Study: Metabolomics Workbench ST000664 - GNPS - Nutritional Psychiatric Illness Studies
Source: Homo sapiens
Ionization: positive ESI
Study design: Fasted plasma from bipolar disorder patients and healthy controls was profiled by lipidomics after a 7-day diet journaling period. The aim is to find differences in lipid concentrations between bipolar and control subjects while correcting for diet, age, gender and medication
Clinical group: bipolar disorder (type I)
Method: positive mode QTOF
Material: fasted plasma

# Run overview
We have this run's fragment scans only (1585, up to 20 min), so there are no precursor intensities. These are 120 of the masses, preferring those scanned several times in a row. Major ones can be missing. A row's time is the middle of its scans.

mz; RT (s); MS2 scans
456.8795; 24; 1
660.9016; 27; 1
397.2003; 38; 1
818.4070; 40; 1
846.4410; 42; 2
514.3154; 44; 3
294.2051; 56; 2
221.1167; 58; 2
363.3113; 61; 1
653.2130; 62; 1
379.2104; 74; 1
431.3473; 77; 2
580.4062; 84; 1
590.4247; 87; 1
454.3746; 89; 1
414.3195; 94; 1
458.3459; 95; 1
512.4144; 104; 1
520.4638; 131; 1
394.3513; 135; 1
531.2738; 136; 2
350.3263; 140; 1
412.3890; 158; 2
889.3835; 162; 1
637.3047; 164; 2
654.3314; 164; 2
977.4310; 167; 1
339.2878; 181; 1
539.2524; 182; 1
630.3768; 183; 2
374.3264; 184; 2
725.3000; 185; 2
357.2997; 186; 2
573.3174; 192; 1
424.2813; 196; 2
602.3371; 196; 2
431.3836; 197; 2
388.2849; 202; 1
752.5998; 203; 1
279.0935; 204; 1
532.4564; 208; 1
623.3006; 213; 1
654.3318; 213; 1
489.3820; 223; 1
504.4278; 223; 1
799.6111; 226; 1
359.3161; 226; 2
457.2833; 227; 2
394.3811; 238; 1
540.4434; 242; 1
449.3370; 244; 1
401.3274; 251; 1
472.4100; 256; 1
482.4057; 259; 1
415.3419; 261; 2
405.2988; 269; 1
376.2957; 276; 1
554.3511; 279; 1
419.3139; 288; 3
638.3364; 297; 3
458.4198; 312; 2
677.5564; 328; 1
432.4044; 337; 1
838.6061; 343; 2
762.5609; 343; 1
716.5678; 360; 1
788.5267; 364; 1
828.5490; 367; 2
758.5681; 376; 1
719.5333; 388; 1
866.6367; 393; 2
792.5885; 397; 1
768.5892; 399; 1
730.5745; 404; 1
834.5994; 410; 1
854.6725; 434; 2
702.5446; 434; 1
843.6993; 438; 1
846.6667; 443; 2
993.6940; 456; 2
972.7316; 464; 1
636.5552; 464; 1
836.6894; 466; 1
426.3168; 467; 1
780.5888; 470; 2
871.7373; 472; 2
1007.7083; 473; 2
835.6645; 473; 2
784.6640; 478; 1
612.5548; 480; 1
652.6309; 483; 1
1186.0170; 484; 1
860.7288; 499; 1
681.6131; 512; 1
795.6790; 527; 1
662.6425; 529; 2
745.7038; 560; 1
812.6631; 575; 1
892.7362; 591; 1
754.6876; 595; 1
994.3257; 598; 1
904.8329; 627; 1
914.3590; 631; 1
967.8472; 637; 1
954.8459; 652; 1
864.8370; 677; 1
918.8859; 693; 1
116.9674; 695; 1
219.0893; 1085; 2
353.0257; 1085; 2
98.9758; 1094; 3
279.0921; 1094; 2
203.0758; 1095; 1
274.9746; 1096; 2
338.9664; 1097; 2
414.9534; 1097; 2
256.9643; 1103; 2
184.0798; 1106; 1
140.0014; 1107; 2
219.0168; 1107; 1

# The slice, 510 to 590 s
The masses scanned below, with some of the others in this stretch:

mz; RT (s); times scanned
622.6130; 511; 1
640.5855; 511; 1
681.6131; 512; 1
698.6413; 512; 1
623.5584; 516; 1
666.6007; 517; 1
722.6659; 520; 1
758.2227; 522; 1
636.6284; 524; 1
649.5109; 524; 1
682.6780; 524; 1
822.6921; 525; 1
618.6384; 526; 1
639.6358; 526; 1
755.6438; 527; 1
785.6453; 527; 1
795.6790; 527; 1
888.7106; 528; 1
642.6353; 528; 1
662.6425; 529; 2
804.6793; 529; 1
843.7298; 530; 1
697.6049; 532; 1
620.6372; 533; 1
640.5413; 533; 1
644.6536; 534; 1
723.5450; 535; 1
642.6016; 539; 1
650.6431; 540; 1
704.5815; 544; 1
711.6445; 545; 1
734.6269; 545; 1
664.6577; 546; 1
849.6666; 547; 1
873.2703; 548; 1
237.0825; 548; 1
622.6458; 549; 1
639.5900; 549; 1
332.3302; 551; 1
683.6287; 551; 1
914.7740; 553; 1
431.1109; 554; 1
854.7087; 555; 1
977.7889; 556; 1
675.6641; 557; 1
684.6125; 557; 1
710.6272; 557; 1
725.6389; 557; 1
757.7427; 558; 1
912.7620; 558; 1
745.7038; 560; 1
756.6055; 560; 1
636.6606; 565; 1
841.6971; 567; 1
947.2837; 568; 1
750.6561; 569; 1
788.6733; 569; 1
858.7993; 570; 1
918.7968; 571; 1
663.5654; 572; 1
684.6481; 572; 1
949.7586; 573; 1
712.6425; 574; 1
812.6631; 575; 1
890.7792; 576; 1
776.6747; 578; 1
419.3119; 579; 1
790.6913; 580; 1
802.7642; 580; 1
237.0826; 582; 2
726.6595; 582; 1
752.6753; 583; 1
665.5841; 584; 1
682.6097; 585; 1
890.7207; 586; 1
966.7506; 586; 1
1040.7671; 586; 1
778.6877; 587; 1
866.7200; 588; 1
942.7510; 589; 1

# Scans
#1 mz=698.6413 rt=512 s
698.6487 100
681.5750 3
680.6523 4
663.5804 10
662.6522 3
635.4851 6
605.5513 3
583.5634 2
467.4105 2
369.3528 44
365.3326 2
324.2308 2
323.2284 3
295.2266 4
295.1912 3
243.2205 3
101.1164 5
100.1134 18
Tentative composition C46H84NO3+. (p = 0.73).
Fragment ions:
  m/z 295.2266 C18H31O3+
  m/z 324.2308 C22H30NO+
  m/z 369.3528 C27H45+
  m/z 698.6487 C46H84NO3+ precursor

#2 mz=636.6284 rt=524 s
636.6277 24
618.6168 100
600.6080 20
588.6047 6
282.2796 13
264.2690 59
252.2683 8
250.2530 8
Level 3: Cer 18:1;O2/23:0 | C41H81NO3 | [M+H]+.
Fragment ions:
  m/z 250.2530 C17H32N+
  m/z 252.2683 C17H34N+
  m/z 264.2690 C18H34N+
  m/z 282.2796 C18H36NO+
  m/z 600.6080 C41H78NO+ (loss of 2 H2O)
  m/z 618.6168 C41H80NO2+ (loss of H2O)
  m/z 636.6277 C41H82NO3+ precursor

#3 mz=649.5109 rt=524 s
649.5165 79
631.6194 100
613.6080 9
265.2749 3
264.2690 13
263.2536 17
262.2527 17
Tentative composition C38H74KO5+. Another ion of the same compound would help confirm this. Some main peaks are unassigned, so the spectrum may be mixed.

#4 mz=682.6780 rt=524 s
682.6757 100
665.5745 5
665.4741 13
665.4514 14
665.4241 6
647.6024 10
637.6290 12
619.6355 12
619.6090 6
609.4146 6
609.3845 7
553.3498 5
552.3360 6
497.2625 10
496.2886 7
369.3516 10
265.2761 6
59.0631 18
Unassigned.

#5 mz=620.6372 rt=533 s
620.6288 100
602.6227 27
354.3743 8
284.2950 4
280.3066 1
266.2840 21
Formula candidates: C41H82NO2+ 0.85. If C41H82NO2+: peaks explained: 602.6227 C41H80NO+, 354.3743 C23H48NO+, 284.2950 C18H38NO+, 266.2840 C18H36N+.

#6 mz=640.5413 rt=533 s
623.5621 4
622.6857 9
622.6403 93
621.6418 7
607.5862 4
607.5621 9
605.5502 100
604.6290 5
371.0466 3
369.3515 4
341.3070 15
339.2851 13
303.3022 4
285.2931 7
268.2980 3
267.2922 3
Reads as inorganic or metal-containing ion. (p = 0.80)

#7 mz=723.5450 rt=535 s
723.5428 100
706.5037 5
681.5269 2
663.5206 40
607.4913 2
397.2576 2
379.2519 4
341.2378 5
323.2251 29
Formula candidates: C41H76N2O6P+ 0.13.

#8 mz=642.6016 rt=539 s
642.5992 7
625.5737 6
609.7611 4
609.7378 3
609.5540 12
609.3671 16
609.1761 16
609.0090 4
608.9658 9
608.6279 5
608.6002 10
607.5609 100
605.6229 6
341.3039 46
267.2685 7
Composition C39H80NO5+; not identified further. A better scan would help confirm this.

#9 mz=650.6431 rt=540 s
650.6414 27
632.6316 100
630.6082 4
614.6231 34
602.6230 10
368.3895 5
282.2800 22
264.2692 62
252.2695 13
[M+H]+ of Cer 18:1;O2/24:0, C42H83NO3 (rule-based lipid annotation).
Fragment ions:
  m/z 252.2695 C17H34N+
  m/z 264.2692 C18H34N+
  m/z 282.2800 C18H36NO+
  m/z 368.3895 C24H50NO+
  m/z 602.6230 C41H80NO+ (loss of CH4O2)
  m/z 614.6231 C42H80NO+ (loss of 2 H2O)
  m/z 632.6316 C42H82NO2+ (loss of H2O)
  m/z 650.6414 C42H84NO3+ precursor

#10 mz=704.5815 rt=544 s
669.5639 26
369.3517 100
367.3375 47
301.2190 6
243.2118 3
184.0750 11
Tentative composition C43H78NO6+. (p = 0.76).
Fragment ions:
  m/z 184.0750 C12H10NO+
  m/z 301.2190 C20H29O2+
  m/z 367.3375 C27H43+
  m/z 369.3517 C27H45+

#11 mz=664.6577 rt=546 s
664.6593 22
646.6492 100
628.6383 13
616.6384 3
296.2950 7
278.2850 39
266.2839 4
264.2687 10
Ion C43H86NO3+, likely [M+H]+ of C43H85NO3; structure open. (p = 0.99). Likely class: Sphingolipids.
Fragment ions:
  m/z 264.2687 C18H34N+
  m/z 278.2850 C19H36N+
  m/z 296.2950 C19H38NO+
  m/z 628.6383 C43H82NO+ (loss of 2 H2O)
  m/z 646.6492 C43H84NO2+ (loss of H2O)
  m/z 664.6593 C43H86NO3+ precursor

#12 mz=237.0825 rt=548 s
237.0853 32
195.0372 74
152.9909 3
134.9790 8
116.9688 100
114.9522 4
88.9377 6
Reads as inorganic or metal-containing ion. (p = 0.93)

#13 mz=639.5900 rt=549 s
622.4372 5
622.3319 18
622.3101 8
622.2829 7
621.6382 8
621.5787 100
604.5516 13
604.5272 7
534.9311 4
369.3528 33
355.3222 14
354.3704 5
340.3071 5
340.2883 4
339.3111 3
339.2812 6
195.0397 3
Composition C40H79O5+; not identified further. A better scan would help confirm this.

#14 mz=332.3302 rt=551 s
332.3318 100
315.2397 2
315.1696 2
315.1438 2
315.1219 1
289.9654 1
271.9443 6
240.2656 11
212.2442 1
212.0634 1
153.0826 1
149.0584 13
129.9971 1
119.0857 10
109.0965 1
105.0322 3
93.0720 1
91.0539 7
Tentative composition C23H42N+.

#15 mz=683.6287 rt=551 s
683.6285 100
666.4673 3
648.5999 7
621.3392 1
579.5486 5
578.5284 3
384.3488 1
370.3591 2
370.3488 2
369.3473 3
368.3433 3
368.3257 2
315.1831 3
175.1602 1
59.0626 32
Composition C44H84NaO3+; not identified further. Another ion of the same compound would help confirm this.

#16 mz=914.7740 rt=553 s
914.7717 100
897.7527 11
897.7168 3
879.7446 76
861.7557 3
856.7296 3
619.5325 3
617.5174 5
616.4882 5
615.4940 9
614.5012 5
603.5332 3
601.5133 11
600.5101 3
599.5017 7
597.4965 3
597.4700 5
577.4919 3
Precursor loses NH3 to 897.7527, H2O + NH3 to 879.7446.

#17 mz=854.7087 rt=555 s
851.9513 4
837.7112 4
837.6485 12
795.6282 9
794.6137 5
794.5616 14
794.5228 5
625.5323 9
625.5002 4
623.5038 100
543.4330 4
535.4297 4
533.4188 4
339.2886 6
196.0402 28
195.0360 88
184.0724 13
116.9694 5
Tentative composition C49H97N3O6P+. Another ion of the same compound would help confirm this.

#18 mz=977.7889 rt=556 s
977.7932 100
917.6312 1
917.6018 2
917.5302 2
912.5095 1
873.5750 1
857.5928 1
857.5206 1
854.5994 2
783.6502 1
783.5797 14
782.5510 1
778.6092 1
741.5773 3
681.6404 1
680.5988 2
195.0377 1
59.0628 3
Tentative composition C61H105N2O7+. Another ion of the same compound would help confirm this.

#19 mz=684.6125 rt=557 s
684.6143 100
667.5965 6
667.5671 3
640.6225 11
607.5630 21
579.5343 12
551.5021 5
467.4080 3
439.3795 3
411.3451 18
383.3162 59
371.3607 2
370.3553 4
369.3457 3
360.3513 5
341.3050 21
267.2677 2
Level 3: TG 38:0 | C41H78O6 | [M+NH4]+.
Fragment ions:
  m/z 341.3050 C21H41O3+
  m/z 383.3162 C23H43O4+
  m/z 411.3451 C25H47O4+
  m/z 439.3795 C27H51O4+
  m/z 467.4080 C29H55O4+
  m/z 551.5021 C35H67O4+
  m/z 579.5343 C37H71O4+
  m/z 640.6225 C40H82NO4+ (loss of CO2)
  m/z 684.6143 C41H82NO6+ precursor

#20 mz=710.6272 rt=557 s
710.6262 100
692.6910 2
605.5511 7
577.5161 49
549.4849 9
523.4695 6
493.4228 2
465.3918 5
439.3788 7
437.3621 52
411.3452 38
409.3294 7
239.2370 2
Lipid: TG 40:1 (C43H80O6, [M+NH4]+).
Fragment ions:
  m/z 411.3452 C25H47O4+
  m/z 437.3621 C27H49O4+
  m/z 439.3788 C27H51O4+
  m/z 465.3918 C29H53O4+
  m/z 605.5511 C39H73O4+
  m/z 710.6262 C43H84NO6+ precursor

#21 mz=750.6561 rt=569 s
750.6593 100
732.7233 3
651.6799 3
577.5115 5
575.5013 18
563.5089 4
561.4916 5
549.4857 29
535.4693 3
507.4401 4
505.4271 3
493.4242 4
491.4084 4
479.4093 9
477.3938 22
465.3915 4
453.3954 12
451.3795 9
triacylglycerol; TG 43:2; C46H84O6; [M+NH4]+.
Fragment ions:
  m/z 451.3795 C28H51O4+
  m/z 453.3954 C28H53O4+
  m/z 477.3938 C30H53O4+
  m/z 479.4093 C30H55O4+
  m/z 491.4084 C31H55O4+
  m/z 493.4242 C31H57O4+
  m/z 505.4271 C32H57O4+
  m/z 507.4401 C32H59O4+
  m/z 549.4857 C35H65O4+
  m/z 561.4916 C36H65O4+
  m/z 563.5089 C36H67O4+
  m/z 575.5013 C37H67O4+
  m/z 577.5115 C36H67NO4+•
  m/z 750.6593 C46H88NO6+ precursor

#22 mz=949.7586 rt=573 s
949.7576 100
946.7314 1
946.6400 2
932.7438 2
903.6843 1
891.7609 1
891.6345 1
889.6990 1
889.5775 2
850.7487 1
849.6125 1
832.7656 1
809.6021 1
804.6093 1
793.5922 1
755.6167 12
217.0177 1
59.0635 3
Tentative composition C59H101N2O7+. Another ion of the same compound would help confirm this. (p = 0.68).
Fragment ions:
  m/z 755.6167 C48H83O6+
  m/z 809.6021 C49H81N2O7+
  m/z 832.7656 C57H100O3+•
  m/z 891.7609 C57H99N2O5+ (loss of C2H2O2)
  m/z 949.7576 C59H101N2O7+ precursor

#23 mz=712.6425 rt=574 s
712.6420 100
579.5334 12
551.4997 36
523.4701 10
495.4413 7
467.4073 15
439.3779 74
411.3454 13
Lipid: TG 40:0 (C43H82O6, [M+NH4]+).
Fragment ions:
  m/z 411.3454 C25H47O4+
  m/z 439.3779 C27H51O4+
  m/z 495.4413 C31H59O4+
  m/z 523.4701 C33H63O4+
  m/z 579.5334 C37H71O4+
  m/z 712.6420 C43H86NO6+ precursor

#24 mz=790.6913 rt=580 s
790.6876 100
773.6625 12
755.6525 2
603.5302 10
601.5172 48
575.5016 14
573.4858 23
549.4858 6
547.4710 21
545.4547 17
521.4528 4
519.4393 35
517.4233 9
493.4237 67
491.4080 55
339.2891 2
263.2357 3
Level 3: TG 46:3 | C49H88O6 | [M+NH4]+. Only the total of carbons and double bonds is known.
Fragment ions:
  m/z 491.4080 C31H55O4+
  m/z 493.4237 C31H57O4+
  m/z 517.4233 C33H57O4+
  m/z 519.4393 C33H59O4+
  m/z 545.4547 C35H61O4+
  m/z 547.4710 C35H63O4+
  m/z 549.4858 C35H65O4+
  m/z 573.4858 C37H65O4+
  m/z 575.5016 C37H67O4+
  m/z 601.5172 C39H69O4+
  m/z 773.6625 C49H89O6+ (loss of NH3)
  m/z 790.6876 C49H92NO6+ precursor

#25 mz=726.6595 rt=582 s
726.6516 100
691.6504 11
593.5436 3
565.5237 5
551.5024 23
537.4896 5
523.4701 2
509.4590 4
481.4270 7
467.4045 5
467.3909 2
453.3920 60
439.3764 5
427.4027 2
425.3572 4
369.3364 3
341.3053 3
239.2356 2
[M+NH4]+ of TG 41:0, C44H84O6 (rule-based lipid annotation).
Fragment ions:
  m/z 341.3053 C21H41O3+
  m/z 369.3364 C23H45O3+
  m/z 439.3764 C27H51O4+
  m/z 453.3920 C28H53O4+
  m/z 481.4270 C30H57O4+
  m/z 509.4590 C32H61O4+
  m/z 537.4896 C34H65O4+
  m/z 551.5024 C35H67O4+
  m/z 565.5237 C36H69O4+

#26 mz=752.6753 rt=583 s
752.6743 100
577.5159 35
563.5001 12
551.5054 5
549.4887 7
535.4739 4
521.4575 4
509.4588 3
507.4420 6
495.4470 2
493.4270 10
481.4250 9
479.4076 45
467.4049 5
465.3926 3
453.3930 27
[M+NH4]+ of TG 43:1, C46H86O6 (rule-based lipid annotation).
Fragment ions:
  m/z 453.3930 C28H53O4+
  m/z 465.3926 C29H53O4+
  m/z 479.4076 C30H55O4+
  m/z 481.4250 C30H57O4+
  m/z 493.4270 C31H57O4+
  m/z 507.4420 C32H59O4+
  m/z 509.4588 C32H61O4+
  m/z 521.4575 C33H61O4+
  m/z 535.4739 C34H63O4+
  m/z 549.4887 C35H65O4+
  m/z 551.5054 C35H67O4+
  m/z 752.6743 C46H90NO6+ precursor

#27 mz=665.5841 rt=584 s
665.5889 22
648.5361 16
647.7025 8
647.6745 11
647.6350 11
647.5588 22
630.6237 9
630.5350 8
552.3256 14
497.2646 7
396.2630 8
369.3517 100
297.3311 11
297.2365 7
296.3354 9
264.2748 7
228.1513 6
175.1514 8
Likely the lipid CE 18:2;O (C45H76O3, [M+H]+). (p = 0.76).
Fragment ions:
  m/z 369.3517 C27H45+
  m/z 665.5889 C45H77O3+ precursor

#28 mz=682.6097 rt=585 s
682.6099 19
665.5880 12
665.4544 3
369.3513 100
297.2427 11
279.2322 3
Comes out with scan 27, and together they fit one molecule, C45H76O3, as [M+H]+ there and [M+NH4]+ here. Lipid CE 18:2;O (C45H76O3, [M+NH4]+); chains and positions are not fixed. (p = 0.99).
Fragment ions:
  m/z 297.2427 C18H33O3+
  m/z 369.3513 C27H45+
  m/z 665.5880 C45H77O3+ (loss of NH3)
  m/z 682.6099 C45H80NO3+ precursor

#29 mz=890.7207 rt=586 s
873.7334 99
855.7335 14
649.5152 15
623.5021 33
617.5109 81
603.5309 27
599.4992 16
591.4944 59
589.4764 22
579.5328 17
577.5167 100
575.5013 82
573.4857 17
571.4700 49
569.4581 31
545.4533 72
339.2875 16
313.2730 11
Composition C57H96NO6+; not identified further. A better scan would help confirm this.

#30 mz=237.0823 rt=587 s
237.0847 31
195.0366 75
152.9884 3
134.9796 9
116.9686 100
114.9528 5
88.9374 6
Reads as inorganic or metal-containing ion. (p = 0.93)

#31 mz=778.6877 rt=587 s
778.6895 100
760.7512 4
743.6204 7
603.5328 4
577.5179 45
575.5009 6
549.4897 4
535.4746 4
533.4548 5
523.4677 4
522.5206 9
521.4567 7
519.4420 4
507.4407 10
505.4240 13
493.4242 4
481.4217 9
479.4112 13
[M+NH4]+ of TG 45:2, C48H88O6 (rule-based lipid annotation).
Fragment ions:
  m/z 479.4112 C30H55O4+
  m/z 493.4242 C31H57O4+
  m/z 505.4240 C32H57O4+
  m/z 507.4407 C32H59O4+
  m/z 519.4420 C33H59O4+
  m/z 521.4567 C33H61O4+
  m/z 533.4548 C34H61O4+
  m/z 535.4746 C34H63O4+
  m/z 549.4897 C35H65O4+
  m/z 575.5009 C37H67O4+
  m/z 577.5179 C37H69O4+
  m/z 603.5328 C39H71O4+
  m/z 778.6895 C48H92NO6+ precursor

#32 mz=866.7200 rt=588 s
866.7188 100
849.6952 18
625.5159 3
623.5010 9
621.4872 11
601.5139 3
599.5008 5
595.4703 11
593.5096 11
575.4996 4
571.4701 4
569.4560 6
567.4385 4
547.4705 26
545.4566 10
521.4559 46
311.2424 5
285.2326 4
Level 3: TG 52:7 | C55H92O6 | [M+NH4]+.
Fragment ions:
  m/z 521.4559 C33H61O4+
  m/z 545.4566 C35H61O4+
  m/z 547.4705 C35H63O4+
  m/z 567.4385 C37H59O4+
  m/z 569.4560 C37H61O4+
  m/z 571.4701 C37H63O4+
  m/z 595.4703 C39H63O4+
  m/z 599.5008 C39H67O4+
  m/z 621.4872 C41H65O4+
  m/z 623.5010 C41H67O4+
  m/z 849.6952 C55H93O6+ (loss of NH3)
  m/z 866.7188 C55H96NO6+ precursor

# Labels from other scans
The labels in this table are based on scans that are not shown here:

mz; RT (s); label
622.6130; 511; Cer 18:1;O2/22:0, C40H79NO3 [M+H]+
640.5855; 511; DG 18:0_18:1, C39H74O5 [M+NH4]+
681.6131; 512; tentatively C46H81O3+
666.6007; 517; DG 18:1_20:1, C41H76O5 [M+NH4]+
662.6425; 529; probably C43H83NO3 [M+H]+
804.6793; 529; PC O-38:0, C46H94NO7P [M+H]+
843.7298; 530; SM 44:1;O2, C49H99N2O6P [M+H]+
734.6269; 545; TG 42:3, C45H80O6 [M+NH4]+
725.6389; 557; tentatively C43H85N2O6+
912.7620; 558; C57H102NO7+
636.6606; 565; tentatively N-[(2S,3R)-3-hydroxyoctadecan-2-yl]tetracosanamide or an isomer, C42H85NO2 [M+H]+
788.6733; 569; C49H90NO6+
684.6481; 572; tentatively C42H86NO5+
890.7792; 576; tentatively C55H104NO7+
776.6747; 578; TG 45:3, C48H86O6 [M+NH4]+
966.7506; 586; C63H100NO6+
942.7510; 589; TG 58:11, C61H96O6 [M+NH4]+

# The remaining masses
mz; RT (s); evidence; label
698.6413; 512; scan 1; tentatively C46H84NO3+
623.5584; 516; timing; probably [M+H]+ of the molecule that gives 640.5855 (DG 18:0_18:1)
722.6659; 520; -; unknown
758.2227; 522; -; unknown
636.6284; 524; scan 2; Cer 18:1;O2/23:0, C41H81NO3 [M+H]+
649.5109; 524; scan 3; tentatively C38H74KO5+ (the spectrum may be mixed)
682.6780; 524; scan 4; unknown
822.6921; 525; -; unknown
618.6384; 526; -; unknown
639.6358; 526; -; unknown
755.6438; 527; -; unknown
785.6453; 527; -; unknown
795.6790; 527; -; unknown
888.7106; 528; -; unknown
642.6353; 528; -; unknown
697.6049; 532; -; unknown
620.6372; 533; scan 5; unknown
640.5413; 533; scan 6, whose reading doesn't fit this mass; unknown
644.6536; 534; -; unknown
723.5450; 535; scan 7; unknown
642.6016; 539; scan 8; probably C39H80NO5+
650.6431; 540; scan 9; Cer 18:1;O2/24:0, C42H83NO3 [M+H]+
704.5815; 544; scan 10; tentatively C43H78NO6+
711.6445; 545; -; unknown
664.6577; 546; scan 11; probably C43H85NO3 [M+H]+
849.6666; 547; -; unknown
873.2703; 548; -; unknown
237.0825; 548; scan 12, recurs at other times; probably an inorganic or metal-containing ion (perhaps background, or a peak's tail)
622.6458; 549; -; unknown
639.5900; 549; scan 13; probably C40H79O5+
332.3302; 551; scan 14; tentatively C23H42N+
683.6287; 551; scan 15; probably C44H84NaO3+
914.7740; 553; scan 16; unknown
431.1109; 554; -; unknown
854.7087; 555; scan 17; tentatively C49H97N3O6P+
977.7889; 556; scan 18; tentatively C61H105N2O7+
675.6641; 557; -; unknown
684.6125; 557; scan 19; TG 38:0, C41H78O6 [M+NH4]+
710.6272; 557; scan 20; TG 40:1, C43H80O6 [M+NH4]+
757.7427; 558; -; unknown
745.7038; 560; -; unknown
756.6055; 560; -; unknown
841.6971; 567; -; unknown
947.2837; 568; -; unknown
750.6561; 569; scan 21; TG 43:2, C46H84O6 [M+NH4]+
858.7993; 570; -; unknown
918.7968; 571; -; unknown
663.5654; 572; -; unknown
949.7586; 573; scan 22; tentatively C59H101N2O7+
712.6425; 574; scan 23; TG 40:0, C43H82O6 [M+NH4]+
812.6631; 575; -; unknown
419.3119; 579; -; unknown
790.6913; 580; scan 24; TG 46:3, C49H88O6 [M+NH4]+
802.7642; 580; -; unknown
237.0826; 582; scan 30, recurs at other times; probably an inorganic or metal-containing ion (perhaps background, or a peak's tail)
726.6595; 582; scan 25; TG 41:0, C44H84O6 [M+NH4]+
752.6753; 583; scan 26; TG 43:1, C46H86O6 [M+NH4]+
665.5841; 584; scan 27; likely CE 18:2;O, C45H76O3 [M+H]+
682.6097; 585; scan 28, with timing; probably [M+NH4]+ of the molecule that gives 665.5841 (likely CE 18:2;O)
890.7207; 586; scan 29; probably C57H96NO6+
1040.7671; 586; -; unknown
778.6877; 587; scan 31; TG 45:2, C48H88O6 [M+NH4]+
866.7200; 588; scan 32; TG 52:7, C55H92O6 [M+NH4]+

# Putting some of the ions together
- At 511 s, 2 masses probably come from one molecule, DG 18:0_18:1 (C39H74O5): 640.5855 [M+NH4]+ and 623.5584 [M+H]+.
- At 584 s, 2 masses probably come from one molecule, likely CE 18:2;O (C45H76O3): 665.5841 [M+H]+ and 682.6097 [M+NH4]+.